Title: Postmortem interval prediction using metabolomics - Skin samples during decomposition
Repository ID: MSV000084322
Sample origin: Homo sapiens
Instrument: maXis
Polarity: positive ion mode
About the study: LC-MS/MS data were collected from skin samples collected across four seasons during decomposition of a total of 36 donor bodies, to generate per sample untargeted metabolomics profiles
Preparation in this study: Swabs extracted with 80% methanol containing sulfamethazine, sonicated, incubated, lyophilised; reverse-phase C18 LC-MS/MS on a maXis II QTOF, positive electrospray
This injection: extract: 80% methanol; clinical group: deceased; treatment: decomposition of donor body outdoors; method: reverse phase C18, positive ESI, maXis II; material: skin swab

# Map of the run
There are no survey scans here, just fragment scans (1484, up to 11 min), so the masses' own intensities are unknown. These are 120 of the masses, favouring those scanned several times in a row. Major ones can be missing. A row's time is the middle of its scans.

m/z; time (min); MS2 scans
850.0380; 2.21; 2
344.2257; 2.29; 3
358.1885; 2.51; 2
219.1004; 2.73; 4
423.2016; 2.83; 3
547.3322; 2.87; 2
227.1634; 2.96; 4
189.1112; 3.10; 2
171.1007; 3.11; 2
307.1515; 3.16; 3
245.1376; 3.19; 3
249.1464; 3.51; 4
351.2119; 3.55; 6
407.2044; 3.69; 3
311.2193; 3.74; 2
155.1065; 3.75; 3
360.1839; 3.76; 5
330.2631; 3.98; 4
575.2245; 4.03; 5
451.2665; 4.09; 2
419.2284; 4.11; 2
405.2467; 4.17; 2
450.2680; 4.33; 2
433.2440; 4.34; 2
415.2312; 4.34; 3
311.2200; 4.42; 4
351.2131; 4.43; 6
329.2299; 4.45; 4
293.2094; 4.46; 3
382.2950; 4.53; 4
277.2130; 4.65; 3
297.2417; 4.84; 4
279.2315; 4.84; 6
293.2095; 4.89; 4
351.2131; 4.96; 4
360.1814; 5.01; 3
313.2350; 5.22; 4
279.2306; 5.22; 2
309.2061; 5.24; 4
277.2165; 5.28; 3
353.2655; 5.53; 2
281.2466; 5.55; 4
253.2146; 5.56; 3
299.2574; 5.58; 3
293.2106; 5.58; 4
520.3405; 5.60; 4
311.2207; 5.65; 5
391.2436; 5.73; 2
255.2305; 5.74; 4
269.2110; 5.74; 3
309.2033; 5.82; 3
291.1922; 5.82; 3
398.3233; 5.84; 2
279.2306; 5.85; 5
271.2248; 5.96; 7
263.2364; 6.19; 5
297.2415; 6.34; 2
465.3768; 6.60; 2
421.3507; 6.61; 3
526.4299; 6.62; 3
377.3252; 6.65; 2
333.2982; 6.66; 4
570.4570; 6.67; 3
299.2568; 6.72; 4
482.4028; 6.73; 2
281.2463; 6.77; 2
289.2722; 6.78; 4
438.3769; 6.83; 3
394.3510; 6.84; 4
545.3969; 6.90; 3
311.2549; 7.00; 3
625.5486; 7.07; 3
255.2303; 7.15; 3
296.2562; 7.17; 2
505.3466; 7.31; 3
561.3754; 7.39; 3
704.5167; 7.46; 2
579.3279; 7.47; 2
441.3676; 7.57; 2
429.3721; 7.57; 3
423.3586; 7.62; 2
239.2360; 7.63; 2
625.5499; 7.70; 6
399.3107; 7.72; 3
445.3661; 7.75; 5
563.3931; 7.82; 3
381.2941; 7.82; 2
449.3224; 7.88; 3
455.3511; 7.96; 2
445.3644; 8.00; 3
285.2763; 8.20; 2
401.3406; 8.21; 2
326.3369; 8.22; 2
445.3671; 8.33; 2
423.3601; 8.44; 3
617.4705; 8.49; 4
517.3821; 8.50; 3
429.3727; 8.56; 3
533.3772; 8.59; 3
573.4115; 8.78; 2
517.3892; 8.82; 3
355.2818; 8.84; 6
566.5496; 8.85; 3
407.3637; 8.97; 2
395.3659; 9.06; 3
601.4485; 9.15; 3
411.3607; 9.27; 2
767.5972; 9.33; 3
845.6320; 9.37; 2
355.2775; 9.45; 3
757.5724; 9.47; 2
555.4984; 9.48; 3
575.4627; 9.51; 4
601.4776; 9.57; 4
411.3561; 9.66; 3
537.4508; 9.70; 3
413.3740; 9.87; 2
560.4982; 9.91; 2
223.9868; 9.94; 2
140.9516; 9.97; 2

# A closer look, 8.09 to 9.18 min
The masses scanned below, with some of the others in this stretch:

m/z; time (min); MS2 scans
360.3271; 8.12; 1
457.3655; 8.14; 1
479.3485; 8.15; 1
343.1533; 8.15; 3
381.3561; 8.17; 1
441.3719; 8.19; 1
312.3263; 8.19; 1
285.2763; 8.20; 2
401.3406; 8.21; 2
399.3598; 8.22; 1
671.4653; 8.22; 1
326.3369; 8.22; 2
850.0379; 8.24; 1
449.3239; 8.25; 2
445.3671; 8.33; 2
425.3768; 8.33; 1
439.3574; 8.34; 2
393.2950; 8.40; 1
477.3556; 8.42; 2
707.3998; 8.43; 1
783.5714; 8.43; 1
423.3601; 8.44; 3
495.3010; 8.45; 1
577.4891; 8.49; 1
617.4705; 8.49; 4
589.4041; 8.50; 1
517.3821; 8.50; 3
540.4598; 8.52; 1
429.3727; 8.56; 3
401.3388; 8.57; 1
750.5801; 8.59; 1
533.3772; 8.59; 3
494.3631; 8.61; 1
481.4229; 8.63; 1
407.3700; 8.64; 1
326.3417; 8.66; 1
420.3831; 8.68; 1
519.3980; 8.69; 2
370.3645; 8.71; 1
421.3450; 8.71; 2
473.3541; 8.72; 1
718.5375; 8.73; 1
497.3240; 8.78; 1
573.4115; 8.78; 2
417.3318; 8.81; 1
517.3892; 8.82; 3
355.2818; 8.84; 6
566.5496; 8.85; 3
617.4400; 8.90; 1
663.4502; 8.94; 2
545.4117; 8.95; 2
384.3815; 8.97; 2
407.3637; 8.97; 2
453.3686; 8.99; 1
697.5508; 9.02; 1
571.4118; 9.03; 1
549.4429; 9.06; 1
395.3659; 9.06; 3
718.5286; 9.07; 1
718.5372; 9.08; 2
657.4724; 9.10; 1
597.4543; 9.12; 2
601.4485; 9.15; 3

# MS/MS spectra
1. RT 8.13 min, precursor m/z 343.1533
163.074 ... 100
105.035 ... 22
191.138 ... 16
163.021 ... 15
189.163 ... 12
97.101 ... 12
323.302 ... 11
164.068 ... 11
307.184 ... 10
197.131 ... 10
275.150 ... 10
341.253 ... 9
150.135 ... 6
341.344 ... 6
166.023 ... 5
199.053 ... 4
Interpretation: Likely Di(propylene glycol) dibenzoate, CC(COCC(C)OC(=O)c1ccccc1)OC(=O)c1ccccc1 (C20H22O5, [M+H]+). (p = 0.81).
Ranked candidates for C20H22O5 [M+H]+: Di(propylene glycol) dibenzoate, CC(COCC(C)OC(=O)c1ccccc1)OC(=O)c1ccccc1, p=0.81; something else, p=0.19
Peak assignments: 97.101 C7H13+; 105.035 C7H5O+ benzoyl; 163.074 C10H11O2+; 197.131 C15H17+

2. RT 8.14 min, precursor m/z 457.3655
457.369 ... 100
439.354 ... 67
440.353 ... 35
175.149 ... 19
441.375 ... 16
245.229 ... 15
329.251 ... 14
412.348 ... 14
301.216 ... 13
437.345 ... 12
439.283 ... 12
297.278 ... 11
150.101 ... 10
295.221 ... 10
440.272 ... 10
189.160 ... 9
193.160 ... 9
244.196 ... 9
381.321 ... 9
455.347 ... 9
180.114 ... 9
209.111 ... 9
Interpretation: Ion formula C30H49O3+; adduct and structure open.

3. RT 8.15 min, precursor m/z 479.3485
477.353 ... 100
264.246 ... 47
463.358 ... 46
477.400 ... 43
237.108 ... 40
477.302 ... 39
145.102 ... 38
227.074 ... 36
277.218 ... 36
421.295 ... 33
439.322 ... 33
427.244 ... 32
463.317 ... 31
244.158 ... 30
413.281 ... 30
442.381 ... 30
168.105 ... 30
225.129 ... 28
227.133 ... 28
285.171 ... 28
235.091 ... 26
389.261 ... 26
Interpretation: Best ion formula, uncertain: C30H48NaO3+. Another ion of the same compound would help confirm this.

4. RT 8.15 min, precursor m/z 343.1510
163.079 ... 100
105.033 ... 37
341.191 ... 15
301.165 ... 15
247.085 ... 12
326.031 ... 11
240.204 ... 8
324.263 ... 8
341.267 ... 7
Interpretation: Ion formula C20H23O5+; adduct and structure open. A better scan would help confirm this.

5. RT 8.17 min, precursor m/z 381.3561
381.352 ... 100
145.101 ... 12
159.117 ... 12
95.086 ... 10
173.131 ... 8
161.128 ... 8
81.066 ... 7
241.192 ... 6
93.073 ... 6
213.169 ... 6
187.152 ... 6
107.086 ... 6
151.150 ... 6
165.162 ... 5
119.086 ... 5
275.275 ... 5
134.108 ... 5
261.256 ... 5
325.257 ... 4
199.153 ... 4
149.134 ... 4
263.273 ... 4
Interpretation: Fragments with one fitting formula: 151.150 C11H19+, 149.134 C11H17+, 107.086 C8H11+, 95.086 C7H11+.

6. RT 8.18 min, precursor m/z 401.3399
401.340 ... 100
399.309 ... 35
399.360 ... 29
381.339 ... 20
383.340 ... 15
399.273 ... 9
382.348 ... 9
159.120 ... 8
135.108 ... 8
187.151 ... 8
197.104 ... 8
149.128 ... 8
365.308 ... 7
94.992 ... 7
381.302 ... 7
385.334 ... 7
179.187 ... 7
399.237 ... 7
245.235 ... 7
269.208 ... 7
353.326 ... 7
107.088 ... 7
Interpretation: Best ion formula, uncertain: C27H45O2+. A better scan would help confirm this.

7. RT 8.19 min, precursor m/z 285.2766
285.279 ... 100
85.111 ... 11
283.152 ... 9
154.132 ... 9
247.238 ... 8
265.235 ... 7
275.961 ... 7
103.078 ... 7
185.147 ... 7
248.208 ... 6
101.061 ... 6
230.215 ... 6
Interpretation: Best ion formula, uncertain: C18H37O2+. A better scan would help confirm this.

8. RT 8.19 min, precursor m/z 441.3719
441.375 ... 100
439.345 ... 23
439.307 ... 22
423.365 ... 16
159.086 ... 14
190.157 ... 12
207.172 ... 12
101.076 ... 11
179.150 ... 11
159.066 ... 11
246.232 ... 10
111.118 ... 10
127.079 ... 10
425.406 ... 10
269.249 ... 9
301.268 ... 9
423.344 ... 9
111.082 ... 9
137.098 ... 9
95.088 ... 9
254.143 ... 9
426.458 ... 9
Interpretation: Best ion formula, uncertain: C30H49O2+.

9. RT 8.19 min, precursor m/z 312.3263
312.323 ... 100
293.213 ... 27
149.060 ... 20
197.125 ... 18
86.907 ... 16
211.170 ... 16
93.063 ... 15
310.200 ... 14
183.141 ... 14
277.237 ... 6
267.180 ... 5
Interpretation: Best ion formula, uncertain: C20H42NO+. A better scan would help confirm this.

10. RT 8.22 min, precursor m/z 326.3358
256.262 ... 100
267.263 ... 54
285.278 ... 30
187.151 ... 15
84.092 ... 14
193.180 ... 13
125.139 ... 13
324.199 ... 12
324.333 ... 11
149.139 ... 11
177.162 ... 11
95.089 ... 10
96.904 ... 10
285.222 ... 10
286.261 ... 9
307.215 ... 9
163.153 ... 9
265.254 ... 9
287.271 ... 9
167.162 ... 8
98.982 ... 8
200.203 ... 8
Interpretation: Losses from the precursor: C3H9N to 267.263.

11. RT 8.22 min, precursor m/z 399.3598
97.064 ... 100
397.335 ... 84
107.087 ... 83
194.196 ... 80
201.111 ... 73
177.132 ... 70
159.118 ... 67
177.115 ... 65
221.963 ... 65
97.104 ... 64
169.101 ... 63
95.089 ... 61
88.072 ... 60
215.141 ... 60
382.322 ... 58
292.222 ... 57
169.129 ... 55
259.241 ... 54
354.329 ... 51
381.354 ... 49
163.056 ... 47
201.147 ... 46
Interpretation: Best ion formula, uncertain: C28H47O+. A better scan would help confirm this.

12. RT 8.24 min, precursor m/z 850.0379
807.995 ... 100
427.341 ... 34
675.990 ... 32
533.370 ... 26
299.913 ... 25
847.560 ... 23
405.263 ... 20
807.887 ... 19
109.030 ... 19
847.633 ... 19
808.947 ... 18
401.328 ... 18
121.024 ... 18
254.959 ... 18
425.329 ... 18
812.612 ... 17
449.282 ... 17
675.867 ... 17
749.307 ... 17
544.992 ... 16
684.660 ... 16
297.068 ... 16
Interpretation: Losses from the precursor: C3H6 to 807.995.

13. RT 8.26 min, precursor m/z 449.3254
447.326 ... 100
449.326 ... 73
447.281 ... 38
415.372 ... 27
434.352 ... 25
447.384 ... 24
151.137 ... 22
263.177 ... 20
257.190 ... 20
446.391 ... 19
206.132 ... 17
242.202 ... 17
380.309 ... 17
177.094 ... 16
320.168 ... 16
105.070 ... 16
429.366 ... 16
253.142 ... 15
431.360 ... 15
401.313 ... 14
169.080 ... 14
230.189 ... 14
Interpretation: Best ion formula, uncertain: C25H46NaO5+. Another ion of the same compound would help confirm this. Some main peaks are unassigned, so the spectrum may be mixed.

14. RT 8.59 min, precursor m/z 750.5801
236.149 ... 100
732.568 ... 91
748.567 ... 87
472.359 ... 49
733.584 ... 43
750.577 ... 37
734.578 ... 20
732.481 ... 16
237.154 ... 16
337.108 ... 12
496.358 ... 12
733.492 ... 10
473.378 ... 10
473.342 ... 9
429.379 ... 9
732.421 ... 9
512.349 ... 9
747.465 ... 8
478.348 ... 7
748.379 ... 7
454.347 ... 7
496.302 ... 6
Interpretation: Losses from the precursor: H2O to 732.568. Tentative formulas, best first: C44H81NO6P+ 0.44.

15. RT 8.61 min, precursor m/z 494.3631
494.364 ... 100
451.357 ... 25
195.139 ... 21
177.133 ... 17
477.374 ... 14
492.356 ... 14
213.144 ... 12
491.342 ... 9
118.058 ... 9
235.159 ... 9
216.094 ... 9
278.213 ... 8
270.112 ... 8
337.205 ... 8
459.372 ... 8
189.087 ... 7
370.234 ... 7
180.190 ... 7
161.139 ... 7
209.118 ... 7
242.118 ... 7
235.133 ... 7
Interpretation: Losses from the precursor: HNCO to 451.357. Fragments with one fitting formula: 161.139 C6H17N4O+.

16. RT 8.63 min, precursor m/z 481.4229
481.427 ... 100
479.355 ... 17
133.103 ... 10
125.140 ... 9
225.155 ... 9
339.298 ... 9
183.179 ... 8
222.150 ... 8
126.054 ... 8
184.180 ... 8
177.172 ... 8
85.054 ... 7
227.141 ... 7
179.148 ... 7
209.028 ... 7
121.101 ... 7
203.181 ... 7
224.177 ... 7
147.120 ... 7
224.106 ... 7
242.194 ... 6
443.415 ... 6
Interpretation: Best ion formula, uncertain: C30H57O4+. Another ion of the same compound would help confirm this.

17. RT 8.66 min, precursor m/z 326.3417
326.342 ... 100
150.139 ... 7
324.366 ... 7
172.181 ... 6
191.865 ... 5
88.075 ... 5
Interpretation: Likely formula C21H43NO ([M+H]+, ion C21H44NO+). A better scan would help confirm this. (p = 0.87).
Peak assignments: 88.075 C4H10NO+; 326.342 C21H44NO+ (precursor)

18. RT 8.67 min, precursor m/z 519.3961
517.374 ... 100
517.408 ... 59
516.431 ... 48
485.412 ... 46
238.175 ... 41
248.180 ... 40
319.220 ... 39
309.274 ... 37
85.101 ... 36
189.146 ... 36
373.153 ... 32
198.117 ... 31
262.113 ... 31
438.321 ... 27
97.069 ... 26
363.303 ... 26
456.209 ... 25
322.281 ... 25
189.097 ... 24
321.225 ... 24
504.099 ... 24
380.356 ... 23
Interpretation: Best ion formula, uncertain: C30H56NaO5+. Another ion of the same compound would help confirm this. Some main peaks are unassigned, so the spectrum may be mixed.

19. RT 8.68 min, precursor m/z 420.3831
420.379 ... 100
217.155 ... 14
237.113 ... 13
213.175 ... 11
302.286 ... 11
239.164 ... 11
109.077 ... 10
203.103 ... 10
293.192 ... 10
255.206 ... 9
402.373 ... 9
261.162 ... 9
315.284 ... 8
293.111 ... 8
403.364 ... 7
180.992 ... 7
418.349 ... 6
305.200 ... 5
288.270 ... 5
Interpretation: Best ion formula, uncertain: C27H50NO2+. A better scan would help confirm this.

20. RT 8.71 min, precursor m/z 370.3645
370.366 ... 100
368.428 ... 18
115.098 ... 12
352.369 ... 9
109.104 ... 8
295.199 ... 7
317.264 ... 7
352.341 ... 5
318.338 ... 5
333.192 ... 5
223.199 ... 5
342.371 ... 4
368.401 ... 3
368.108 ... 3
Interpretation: Best ion formula, uncertain: C23H48NO2+. A better scan would help confirm this.

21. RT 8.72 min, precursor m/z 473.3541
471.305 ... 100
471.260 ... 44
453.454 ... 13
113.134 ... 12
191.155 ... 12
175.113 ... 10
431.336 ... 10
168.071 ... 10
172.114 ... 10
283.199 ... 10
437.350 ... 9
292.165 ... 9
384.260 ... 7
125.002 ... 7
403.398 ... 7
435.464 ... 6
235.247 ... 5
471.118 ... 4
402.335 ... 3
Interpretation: Best ion formula, uncertain: C28H50NaO4+. Another ion of the same compound would help confirm this. Some main peaks are unassigned, so the spectrum may be mixed.

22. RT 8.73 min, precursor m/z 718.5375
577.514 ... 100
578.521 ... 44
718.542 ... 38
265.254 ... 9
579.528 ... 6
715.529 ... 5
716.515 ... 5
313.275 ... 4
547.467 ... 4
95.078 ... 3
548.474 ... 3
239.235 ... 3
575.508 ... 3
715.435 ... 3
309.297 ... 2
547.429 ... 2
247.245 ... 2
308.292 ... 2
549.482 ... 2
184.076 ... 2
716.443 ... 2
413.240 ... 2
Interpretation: Fragments are those of a phosphatidylethanolamine. Mass fits PE 34:1, C39H76NO8P, as [M+H]+.
Peak assignments: 265.254 C18H33O+; 313.275 C19H37O3+; 718.542 C39H77NO8P+ (precursor)

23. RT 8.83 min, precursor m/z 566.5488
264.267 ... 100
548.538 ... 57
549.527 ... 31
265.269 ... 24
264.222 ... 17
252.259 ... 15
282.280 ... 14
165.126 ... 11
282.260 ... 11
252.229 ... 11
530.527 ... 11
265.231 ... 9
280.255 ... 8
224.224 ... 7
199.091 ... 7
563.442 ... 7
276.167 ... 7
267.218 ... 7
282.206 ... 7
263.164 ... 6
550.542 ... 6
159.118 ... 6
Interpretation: Fragments are those of a ceramide. Mass fits Cer 18:1;O2/18:0, C36H71NO3, as [M+H]+.
Peak assignments: 159.118 C12H15+; 165.126 C11H17O+; 264.267 C18H34N+; 282.280 C18H36NO+; 530.527 C36H68NO+; 548.538 C36H70NO2+; 549.527 C36H69O3+

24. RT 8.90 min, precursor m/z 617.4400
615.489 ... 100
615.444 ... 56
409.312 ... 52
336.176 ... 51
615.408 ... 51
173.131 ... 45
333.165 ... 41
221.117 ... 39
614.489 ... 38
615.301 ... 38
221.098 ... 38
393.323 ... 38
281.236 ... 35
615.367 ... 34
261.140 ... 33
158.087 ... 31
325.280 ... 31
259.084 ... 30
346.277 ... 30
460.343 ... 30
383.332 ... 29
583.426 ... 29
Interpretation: No annotation.

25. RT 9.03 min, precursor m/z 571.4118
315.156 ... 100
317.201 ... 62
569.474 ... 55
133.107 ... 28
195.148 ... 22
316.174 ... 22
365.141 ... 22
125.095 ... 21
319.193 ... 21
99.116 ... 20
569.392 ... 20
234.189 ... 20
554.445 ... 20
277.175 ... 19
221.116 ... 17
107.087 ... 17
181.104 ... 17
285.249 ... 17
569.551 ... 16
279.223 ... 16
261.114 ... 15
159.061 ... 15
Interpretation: Fragments with one fitting formula: 107.087 C8H11+, 99.116 C7H15+.

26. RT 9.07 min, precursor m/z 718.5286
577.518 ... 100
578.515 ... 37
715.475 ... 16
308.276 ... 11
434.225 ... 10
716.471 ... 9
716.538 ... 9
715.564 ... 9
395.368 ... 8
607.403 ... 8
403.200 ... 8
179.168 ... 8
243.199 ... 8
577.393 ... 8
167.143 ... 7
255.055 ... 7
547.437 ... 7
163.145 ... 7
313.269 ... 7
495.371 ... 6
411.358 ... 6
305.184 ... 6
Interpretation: Best ion formula, uncertain: C39H77NO8P+. (p = 0.58).
Peak assignments: 167.143 C11H19O+; 577.393 C30H58O8P+; 577.518 C37H69O4+; 578.515 C36H68NO4+

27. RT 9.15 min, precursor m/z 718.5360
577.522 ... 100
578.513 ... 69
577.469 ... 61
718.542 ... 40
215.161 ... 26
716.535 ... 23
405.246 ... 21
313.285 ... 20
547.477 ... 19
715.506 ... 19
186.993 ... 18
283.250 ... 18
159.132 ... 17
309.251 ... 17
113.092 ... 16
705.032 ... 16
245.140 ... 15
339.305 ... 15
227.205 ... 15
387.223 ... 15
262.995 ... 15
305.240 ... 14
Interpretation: Level 3: PE 34:1 | C39H76NO8P | [M+H]+.
Peak assignments: 245.140 C12H21O5+; 339.305 C25H39+; 547.477 C35H63O4+; 577.522 C37H69O4+; 578.513 C36H68NO4+; 718.542 C39H77NO8P+ (precursor)

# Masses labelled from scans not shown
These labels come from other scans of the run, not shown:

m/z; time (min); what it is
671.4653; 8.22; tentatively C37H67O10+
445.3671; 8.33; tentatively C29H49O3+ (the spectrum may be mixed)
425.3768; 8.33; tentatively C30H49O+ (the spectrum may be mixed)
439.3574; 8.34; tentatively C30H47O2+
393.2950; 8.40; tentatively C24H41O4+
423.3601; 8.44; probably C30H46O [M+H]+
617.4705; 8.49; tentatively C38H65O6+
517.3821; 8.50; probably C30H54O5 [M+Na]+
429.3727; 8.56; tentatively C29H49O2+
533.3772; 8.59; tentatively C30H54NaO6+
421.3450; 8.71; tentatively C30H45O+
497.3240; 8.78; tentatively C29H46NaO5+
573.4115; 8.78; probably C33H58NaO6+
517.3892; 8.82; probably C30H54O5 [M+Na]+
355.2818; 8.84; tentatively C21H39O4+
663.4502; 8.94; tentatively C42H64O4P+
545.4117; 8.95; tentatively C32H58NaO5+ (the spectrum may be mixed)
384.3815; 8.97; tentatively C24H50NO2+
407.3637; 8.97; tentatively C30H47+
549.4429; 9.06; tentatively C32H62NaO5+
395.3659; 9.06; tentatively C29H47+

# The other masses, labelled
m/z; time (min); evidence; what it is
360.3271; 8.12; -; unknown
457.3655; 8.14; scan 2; probably C30H49O3+
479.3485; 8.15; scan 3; tentatively C30H48NaO3+
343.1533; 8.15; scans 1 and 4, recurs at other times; likely Di(propylene glycol) dibenzoate, C20H22O5 [M+H]+, usually a lab contaminant (perhaps background, or a peak's tail)
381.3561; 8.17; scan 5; unknown
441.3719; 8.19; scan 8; tentatively C30H49O2+
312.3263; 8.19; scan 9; tentatively C20H42NO+
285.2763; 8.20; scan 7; tentatively C18H37O2+
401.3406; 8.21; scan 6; tentatively C27H45O2+
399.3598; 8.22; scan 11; tentatively C28H47O+
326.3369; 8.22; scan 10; unknown
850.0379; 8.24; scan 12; unknown
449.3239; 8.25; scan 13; tentatively C25H46NaO5+ (the spectrum may be mixed)
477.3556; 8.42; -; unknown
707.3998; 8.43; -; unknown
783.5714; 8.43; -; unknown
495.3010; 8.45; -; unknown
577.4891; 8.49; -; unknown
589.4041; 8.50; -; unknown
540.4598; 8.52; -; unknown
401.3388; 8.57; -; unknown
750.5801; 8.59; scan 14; unknown
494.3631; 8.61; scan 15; unknown
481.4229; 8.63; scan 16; tentatively C30H57O4+
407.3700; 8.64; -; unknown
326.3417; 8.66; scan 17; probably C21H43NO [M+H]+
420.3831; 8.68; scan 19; tentatively C27H50NO2+
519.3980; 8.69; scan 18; tentatively C30H56NaO5+ (the spectrum may be mixed)
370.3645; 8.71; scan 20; tentatively C23H48NO2+
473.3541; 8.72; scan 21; tentatively C28H50NaO4+ (the spectrum may be mixed)
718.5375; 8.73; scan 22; PE 34:1, C39H76NO8P [M+H]+
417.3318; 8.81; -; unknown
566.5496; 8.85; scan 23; Cer 18:1;O2/18:0, C36H71NO3 [M+H]+
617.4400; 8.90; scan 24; unknown
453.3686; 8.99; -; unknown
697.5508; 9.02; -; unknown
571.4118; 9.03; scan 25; unknown
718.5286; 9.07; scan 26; tentatively C39H77NO8P+
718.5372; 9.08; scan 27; PE 34:1, C39H76NO8P [M+H]+
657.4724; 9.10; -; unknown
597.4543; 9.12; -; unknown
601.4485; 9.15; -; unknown